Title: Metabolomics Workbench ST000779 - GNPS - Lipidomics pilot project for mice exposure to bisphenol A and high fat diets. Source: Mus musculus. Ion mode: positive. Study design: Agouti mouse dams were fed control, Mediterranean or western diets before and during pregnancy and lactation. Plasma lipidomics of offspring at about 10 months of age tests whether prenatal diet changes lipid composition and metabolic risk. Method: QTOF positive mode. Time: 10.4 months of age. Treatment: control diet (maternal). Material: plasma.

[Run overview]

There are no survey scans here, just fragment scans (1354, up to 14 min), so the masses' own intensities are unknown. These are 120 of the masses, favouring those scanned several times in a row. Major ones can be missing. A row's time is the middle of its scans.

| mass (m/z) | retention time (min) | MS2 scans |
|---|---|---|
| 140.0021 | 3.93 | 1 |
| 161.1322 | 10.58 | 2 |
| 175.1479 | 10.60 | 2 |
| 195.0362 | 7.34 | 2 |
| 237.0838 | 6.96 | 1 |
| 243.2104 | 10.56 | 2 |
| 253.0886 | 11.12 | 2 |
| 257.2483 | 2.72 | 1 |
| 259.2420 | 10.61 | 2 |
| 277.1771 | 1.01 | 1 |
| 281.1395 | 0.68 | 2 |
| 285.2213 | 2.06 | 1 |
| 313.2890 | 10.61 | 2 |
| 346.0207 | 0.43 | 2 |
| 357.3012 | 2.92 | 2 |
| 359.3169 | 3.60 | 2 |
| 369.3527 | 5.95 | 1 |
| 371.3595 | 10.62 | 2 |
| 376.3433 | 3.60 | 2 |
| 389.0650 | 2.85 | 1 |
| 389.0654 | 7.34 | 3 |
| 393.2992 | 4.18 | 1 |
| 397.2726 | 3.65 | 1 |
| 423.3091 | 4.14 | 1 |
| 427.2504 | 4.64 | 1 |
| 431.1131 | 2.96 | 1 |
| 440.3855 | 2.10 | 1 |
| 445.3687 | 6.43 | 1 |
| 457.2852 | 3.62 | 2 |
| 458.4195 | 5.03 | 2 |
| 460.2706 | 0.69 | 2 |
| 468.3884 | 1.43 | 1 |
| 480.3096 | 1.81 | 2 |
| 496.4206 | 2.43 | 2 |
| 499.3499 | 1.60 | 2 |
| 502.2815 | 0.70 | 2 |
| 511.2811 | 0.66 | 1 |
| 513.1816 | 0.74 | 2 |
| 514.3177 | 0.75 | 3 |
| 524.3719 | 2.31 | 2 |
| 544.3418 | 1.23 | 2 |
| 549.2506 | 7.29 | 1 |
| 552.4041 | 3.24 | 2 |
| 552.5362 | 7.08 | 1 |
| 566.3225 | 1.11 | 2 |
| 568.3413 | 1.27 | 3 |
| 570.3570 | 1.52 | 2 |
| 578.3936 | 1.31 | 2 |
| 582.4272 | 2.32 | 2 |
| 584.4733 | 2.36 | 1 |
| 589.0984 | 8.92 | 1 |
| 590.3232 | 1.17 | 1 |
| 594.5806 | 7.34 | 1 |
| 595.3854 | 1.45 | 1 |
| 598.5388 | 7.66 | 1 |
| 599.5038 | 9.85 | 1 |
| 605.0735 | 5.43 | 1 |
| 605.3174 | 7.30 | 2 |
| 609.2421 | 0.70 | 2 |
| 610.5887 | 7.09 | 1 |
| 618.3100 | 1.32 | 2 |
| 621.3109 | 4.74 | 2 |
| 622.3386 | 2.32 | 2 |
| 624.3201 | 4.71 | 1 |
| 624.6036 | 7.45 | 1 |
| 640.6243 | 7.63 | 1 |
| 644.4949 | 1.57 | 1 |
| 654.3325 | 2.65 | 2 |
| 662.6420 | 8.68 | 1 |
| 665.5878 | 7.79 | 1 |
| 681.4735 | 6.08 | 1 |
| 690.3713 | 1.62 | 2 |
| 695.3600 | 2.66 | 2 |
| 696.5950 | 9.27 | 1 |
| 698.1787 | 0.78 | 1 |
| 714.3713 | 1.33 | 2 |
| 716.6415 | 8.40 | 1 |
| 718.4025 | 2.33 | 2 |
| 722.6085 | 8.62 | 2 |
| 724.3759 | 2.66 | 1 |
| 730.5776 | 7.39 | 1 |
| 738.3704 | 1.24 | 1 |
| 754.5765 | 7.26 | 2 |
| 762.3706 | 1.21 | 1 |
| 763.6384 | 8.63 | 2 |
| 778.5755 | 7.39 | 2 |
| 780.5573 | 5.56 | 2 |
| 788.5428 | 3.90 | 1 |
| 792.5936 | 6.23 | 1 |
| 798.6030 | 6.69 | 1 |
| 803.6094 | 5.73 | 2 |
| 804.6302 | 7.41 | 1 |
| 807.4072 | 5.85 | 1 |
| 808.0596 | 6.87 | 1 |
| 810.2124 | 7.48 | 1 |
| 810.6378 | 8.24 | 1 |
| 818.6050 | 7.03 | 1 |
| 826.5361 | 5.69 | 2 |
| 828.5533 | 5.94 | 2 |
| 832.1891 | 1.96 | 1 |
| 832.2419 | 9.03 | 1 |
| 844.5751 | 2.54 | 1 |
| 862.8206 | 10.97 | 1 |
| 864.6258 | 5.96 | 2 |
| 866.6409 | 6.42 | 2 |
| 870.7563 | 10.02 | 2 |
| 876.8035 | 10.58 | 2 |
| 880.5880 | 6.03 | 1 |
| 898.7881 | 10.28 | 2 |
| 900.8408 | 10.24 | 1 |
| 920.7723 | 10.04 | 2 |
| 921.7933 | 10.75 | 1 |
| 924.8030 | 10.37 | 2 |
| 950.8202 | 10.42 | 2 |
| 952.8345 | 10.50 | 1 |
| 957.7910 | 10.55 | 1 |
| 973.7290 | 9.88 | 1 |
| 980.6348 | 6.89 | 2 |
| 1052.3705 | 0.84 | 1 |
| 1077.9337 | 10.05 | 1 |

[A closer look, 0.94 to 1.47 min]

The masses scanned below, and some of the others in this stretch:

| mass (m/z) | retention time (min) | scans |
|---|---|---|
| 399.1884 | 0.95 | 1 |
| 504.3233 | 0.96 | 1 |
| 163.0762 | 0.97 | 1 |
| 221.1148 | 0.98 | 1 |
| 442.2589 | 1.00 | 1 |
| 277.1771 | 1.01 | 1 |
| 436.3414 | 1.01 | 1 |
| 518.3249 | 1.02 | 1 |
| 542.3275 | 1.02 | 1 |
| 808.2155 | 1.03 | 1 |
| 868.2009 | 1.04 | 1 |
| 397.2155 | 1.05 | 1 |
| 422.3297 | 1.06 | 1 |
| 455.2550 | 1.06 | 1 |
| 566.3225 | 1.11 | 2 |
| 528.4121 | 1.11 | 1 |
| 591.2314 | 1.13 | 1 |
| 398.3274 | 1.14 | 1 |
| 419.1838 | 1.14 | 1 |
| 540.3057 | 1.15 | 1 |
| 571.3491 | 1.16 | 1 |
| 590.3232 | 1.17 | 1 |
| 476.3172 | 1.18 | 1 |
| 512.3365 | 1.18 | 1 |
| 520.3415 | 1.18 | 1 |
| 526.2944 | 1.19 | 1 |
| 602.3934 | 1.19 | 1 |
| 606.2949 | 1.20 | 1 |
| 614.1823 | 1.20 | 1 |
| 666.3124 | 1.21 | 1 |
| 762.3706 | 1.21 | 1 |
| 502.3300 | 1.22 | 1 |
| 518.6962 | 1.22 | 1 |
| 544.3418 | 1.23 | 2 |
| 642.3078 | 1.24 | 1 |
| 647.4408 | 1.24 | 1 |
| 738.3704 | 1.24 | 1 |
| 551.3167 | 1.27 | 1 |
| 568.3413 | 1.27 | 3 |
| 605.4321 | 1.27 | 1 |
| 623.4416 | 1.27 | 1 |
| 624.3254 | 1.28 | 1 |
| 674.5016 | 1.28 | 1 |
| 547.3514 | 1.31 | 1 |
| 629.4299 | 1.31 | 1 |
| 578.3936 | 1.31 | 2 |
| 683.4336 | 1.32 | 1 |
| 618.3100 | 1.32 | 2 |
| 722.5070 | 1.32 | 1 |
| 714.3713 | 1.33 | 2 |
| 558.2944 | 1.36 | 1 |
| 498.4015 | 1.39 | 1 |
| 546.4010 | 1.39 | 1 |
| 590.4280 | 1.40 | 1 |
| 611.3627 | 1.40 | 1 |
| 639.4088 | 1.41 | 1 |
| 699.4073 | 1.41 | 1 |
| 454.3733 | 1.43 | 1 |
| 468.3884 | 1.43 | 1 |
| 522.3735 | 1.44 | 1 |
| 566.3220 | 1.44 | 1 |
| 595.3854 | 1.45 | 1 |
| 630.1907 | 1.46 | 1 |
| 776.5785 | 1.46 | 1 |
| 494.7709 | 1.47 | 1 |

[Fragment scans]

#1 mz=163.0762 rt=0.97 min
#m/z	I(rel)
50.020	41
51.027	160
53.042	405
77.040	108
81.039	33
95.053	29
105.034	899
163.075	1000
Ion C10H11O2+, likely [M+H]+ of C10H10O2; structure open. This scan alone may not settle the call. Confidence 0.79.
Peak assignments: 105.034 C7H5O+ | 163.075 precursor
Structure candidates for C10H10O2 [M+H]+, most likely first: Benzoylacetone, CC(=O)CC(=O)c1ccccc1 0.17 | cyclopropyl benzoate, O=C(OC1CC1)c1ccccc1 0.11 | 5-hex-2-ynylidenefuran-2-one, CCCC#CC=C1C=CC(=O)O1 0.05 | Allyl benzoate, C=CCOC(=O)c1ccccc1 0.04 | prop-1-en-2-yl benzoate, C=C(C)OC(=O)c1ccccc1 0.04 | none of these 0.59

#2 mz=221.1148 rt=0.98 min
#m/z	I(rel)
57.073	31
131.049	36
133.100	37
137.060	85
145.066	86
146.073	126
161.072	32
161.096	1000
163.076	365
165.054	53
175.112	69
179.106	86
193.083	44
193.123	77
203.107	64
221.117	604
Best ion formula, uncertain: C11H18NaO3+. Confidence 0.54.
Peak assignments: 137.060 C8H9O2+ | 161.096 C11H13O+ | 179.106 C9H16NaO2+ | 193.083 C9H14NaO3+ | 221.117 precursor

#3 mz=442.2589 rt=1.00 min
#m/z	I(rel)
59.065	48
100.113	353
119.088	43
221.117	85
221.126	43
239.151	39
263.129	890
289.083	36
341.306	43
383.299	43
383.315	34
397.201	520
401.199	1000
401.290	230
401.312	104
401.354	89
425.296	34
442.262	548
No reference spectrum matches. No formula scored well. Precursor loses C2H7N to 397.201. By mass alone: 100.113 C6H14N+.

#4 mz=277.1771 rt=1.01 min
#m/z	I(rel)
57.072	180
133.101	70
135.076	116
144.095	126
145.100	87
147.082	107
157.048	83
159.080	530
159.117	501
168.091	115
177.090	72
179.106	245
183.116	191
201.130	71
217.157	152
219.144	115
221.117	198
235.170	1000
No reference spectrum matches. No formula scored well. Precursor loses C2H4O2 to 217.157.

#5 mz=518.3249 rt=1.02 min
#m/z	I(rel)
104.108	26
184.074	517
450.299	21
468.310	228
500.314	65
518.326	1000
lysophosphatidylcholine; LPC 18:3; C26H48NO7P; [M+H]+.
Peak assignments: 104.108 C5H14NO+ | 184.074 C5H15NO4P+ | 450.299 C22H45NO6P+ | 468.310 C22H47NO7P+ | 500.314 C26H47NO6P+ | 518.326 precursor

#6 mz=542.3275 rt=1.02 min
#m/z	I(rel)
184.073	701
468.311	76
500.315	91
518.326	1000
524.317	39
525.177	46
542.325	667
[M+H]+ of LPC 20:5, C28H48NO7P (rule-based lipid annotation). The chain is known only by its carbons and double bonds.
Peak assignments: 184.073 C5H15NO4P+ | 500.315 C26H47NO6P+ | 542.325 precursor

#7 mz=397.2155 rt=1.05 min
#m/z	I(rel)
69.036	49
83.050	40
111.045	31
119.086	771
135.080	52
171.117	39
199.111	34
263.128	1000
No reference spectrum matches. Ranked ion formulas (unconfirmed): C20H33N2O4S+, score 0.13. By mass alone: 119.086 C9H11+.

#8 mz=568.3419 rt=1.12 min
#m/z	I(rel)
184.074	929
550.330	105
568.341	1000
The ion is C30H51NO7P+. Confidence 0.98.
Peak assignments: 184.074 C5H15NO4P+ | 550.330 C30H49NO6P+ | 568.341 precursor

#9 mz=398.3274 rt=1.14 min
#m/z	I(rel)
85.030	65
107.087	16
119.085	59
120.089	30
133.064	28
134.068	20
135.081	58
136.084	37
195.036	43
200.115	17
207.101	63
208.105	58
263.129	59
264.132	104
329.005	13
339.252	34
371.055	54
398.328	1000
Level 3: CAR 16:1 | C23H43NO4 | [M+H]+. The chain is known only by its carbons and double bonds.
Peak assignments: 107.087 C8H11+ | 119.085 C9H11+ | 135.081 C9H11O+ | 207.101 C12H15O3+ | 398.328 precursor

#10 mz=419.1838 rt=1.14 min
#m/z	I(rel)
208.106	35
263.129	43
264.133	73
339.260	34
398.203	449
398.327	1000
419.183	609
Best ion formula, uncertain: C24H28NaO5+. Some main peaks are unassigned, so the spectrum may be mixed.

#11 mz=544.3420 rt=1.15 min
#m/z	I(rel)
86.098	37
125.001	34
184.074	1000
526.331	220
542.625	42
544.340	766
Ion C28H51NO7P+, likely [M+H]+ of C28H50NO7P; structure open. Confidence 0.98.
Peak assignments: 184.074 C5H15NO4P+ | 526.331 C28H49NO6P+ | 544.340 precursor

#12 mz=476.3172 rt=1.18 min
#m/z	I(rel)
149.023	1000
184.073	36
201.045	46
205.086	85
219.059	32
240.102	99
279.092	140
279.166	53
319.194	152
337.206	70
The ion is C24H47NO6P+. Possibly formed in the source. Confidence 0.95.
Peak assignments: 149.023 C8H5O3+ | 205.086 C12H13O3+

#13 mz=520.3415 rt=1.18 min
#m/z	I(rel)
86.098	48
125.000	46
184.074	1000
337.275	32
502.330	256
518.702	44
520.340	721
The ion is C26H51NO7P+. Confidence 1.00.
Peak assignments: 125.000 C2H6O4P+ | 184.074 C5H15NO4P+ | 502.330 C26H49NO6P+ | 520.340 precursor

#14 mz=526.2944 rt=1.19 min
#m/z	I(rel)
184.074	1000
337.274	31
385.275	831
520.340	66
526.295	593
The ion is C27H45NO7P+. Confidence 1.00. Likely class: Glycerophospholipids.
Peak assignments: 184.074 C5H15NO4P+ | 385.275 C25H37O3+ | 526.295 precursor

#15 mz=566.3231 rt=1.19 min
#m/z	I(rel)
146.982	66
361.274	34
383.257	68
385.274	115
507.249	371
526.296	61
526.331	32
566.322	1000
Probably LPC 20:4, C28H50NO7P, as [M+Na]+. Confidence 0.78.
Peak assignments: 146.982 C2H5NaO4P+ | 507.249 C25H41NaO7P+ | 566.322 precursor

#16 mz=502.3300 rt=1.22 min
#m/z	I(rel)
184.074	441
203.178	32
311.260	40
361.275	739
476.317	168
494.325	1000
The ion is C26H49NO6P+. Another ion of the same compound would help confirm this. Confidence 0.94.
Peak assignments: 184.074 C5H15NO4P+ | 311.260 C19H35O3+ | 361.275 C23H37O3+ | 476.317 C24H47NO6P+

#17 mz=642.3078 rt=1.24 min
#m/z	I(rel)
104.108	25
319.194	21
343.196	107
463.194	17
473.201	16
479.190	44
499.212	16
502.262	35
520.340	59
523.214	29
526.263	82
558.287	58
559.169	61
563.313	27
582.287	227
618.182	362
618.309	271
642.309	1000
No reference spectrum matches. No formula scored well. Precursor loses C2H4O2 to 582.287. By mass alone: 104.108 C5H14NO+.

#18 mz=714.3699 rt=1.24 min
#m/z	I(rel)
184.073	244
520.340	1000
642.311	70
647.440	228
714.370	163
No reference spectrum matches. Ranked ion formulas (unconfirmed): C35H56NO14+, score 0.30.

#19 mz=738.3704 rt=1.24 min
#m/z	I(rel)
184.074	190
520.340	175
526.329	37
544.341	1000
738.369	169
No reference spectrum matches. Ranked ion formulas (unconfirmed): C37H56NO14+, score 0.27.

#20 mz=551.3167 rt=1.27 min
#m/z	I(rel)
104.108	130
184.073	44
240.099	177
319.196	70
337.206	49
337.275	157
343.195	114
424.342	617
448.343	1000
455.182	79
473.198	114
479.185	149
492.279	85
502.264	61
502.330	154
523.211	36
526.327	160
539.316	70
Best ion formula, uncertain: C30H48O7P+. Another ion of the same compound would help confirm this.

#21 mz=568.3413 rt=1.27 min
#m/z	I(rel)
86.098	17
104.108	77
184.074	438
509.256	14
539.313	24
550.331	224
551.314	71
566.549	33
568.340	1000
LPC 22:6, C30H50NO7P, [M+H]+; lysophosphatidylcholine by its class-specific fragments. The chain is known only by its carbons and double bonds.
Peak assignments: 104.108 C5H14NO+ | 184.074 C5H15NO4P+ | 539.313 C29H48O7P+ | 550.331 C30H49NO6P+ | 551.314 C30H48O7P+ | 568.340 precursor

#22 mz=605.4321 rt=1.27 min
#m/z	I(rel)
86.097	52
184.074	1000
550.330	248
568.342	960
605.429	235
Best ion formula, uncertain: C31H62N2O7P+. This scan alone may not settle the call.

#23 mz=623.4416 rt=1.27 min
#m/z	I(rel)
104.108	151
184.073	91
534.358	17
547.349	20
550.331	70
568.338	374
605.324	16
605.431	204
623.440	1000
Best ion formula, uncertain: C31H64N2O8P+. Confidence 0.59.
Peak assignments: 104.108 C5H14NO+ | 534.358 C27H53NO7P+ | 605.431 C31H62N2O7P+ | 623.440 precursor

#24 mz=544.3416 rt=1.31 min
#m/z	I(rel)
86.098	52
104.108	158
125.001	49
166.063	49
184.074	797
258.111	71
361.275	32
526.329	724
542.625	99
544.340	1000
Lipid: LPC 20:4 (C28H50NO7P, [M+H]+). The chain is known only by its carbons and double bonds.
Peak assignments: 104.108 C5H14NO+ | 125.001 C2H6O4P+ | 166.063 C5H13NO3P+ | 184.074 C5H15NO4P+ | 258.111 C8H21NO6P+ | 361.275 C23H37O3+ | 526.329 C28H49NO6P+ | 544.340 precursor

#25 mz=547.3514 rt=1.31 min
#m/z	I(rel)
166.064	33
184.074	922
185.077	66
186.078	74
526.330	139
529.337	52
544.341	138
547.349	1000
A weak lead: LPC 19:4, C27H48NO7P, [M+NH4]+. Confidence 0.53.
Peak assignments: 184.074 C5H15NO4P+ | 547.349 precursor

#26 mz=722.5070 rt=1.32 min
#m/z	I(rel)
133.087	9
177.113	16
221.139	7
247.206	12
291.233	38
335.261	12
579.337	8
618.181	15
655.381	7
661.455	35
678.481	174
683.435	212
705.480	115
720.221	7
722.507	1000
The ion is C37H72NO12+. Confidence 0.92.
Peak assignments: 133.087 C6H13O3+ | 177.113 C8H17O4+ | 247.206 C17H27O+ | 291.233 C19H31O2+ | 335.261 C21H35O3+ | 661.455 C35H65O11+ | 678.481 C35H68NO11+ | 705.480 C37H69O12+ | 722.507 precursor

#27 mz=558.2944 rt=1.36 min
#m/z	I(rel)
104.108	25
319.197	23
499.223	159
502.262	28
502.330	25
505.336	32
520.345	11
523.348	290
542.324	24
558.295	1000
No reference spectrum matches. No formula scored well. Precursor loses C3H9N to 499.223. By mass alone: 104.108 C5H14NO+.

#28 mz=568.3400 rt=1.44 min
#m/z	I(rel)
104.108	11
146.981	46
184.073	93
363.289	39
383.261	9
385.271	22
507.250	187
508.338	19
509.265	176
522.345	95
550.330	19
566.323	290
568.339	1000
Best ion formula, uncertain: C28H52NNaO7P+.

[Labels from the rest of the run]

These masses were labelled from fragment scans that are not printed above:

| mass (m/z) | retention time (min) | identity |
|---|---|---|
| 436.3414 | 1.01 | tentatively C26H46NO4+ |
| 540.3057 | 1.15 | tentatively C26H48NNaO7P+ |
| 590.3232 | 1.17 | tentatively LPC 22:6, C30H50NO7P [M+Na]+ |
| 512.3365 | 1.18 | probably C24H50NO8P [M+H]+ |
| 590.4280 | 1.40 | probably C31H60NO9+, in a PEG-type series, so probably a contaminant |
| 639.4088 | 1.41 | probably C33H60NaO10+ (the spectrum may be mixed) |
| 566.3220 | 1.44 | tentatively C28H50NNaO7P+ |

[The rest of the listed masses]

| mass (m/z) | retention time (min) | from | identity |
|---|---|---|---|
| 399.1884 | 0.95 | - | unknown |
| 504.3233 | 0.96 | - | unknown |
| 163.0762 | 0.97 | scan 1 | probably C10H10O2 [M+H]+ |
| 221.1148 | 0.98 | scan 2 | tentatively C11H18NaO3+ |
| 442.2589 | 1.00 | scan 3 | unknown |
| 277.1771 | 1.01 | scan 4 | unknown |
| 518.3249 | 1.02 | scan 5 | LPC 18:3, C26H48NO7P [M+H]+ |
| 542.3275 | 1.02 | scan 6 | LPC 20:5, C28H48NO7P [M+H]+ |
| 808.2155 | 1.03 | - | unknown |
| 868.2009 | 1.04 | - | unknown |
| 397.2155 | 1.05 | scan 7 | unknown |
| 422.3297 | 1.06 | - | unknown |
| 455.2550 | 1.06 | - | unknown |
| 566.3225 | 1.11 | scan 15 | likely LPC 20:4, C28H50NO7P [M+Na]+ |
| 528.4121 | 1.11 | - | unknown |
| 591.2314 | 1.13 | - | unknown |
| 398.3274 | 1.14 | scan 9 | CAR 16:1, C23H43NO4 [M+H]+ |
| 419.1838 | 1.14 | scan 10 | tentatively C24H28NaO5+ (the spectrum may be mixed) |
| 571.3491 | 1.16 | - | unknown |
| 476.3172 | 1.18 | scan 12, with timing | probably [M+H-2H2O]+ of the molecule that gives 512.3365 (C24H50NO8P) |
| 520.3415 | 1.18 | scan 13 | C26H51NO7P+ |
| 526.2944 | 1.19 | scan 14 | C27H45NO7P+ |
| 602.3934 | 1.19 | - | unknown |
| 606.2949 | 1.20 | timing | probably [M+K]+ of the molecule that gives 568.3413 (LPC 22:6) |
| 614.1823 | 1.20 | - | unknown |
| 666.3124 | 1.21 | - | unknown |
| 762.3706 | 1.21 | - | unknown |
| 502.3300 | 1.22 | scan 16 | probably C26H49NO6P+ |
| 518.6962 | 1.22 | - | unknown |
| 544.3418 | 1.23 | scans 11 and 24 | LPC 20:4, C28H50NO7P [M+H]+ |
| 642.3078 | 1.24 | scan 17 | unknown |
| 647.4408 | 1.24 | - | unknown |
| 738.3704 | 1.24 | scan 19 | unknown |
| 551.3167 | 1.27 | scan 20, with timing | probably [M+H-NH3]+ of the molecule that gives 568.3413 (LPC 22:6) |
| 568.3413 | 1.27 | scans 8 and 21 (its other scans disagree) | LPC 22:6, C30H50NO7P [M+H]+ |
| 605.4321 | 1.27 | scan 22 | tentatively C31H62N2O7P+ |
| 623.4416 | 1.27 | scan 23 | tentatively C31H64N2O8P+ |
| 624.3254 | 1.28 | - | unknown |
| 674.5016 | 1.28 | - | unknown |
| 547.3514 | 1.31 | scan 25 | tentatively LPC 19:4, C27H48NO7P [M+NH4]+ |
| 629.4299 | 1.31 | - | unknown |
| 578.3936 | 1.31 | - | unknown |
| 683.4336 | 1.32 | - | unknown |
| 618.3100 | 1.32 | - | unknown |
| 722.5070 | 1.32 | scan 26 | C37H72NO12+ |
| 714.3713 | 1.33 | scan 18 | unknown |
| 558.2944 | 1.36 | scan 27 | unknown |
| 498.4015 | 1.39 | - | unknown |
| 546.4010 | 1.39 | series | probably an ethoxylated polymer, one of a series 44.026 Da apart in neutral mass |
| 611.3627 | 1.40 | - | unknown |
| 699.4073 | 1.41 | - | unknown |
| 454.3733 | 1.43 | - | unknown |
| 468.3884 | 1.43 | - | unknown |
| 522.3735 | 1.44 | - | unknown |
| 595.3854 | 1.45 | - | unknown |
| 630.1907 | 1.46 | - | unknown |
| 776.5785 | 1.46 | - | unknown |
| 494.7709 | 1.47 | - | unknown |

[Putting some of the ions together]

- At 1.18 min, 2 masses probably come from one molecule, C24H50NO8P: 512.3365 [M+H]+ and 476.3172 [M+H-2H2O]+.
- At 1.27 min, 3 masses probably come from one molecule, LPC 22:6 (C30H50NO7P): 568.3413 [M+H]+, 606.2949 [M+K]+ and 551.3167 [M+H-NH3]+.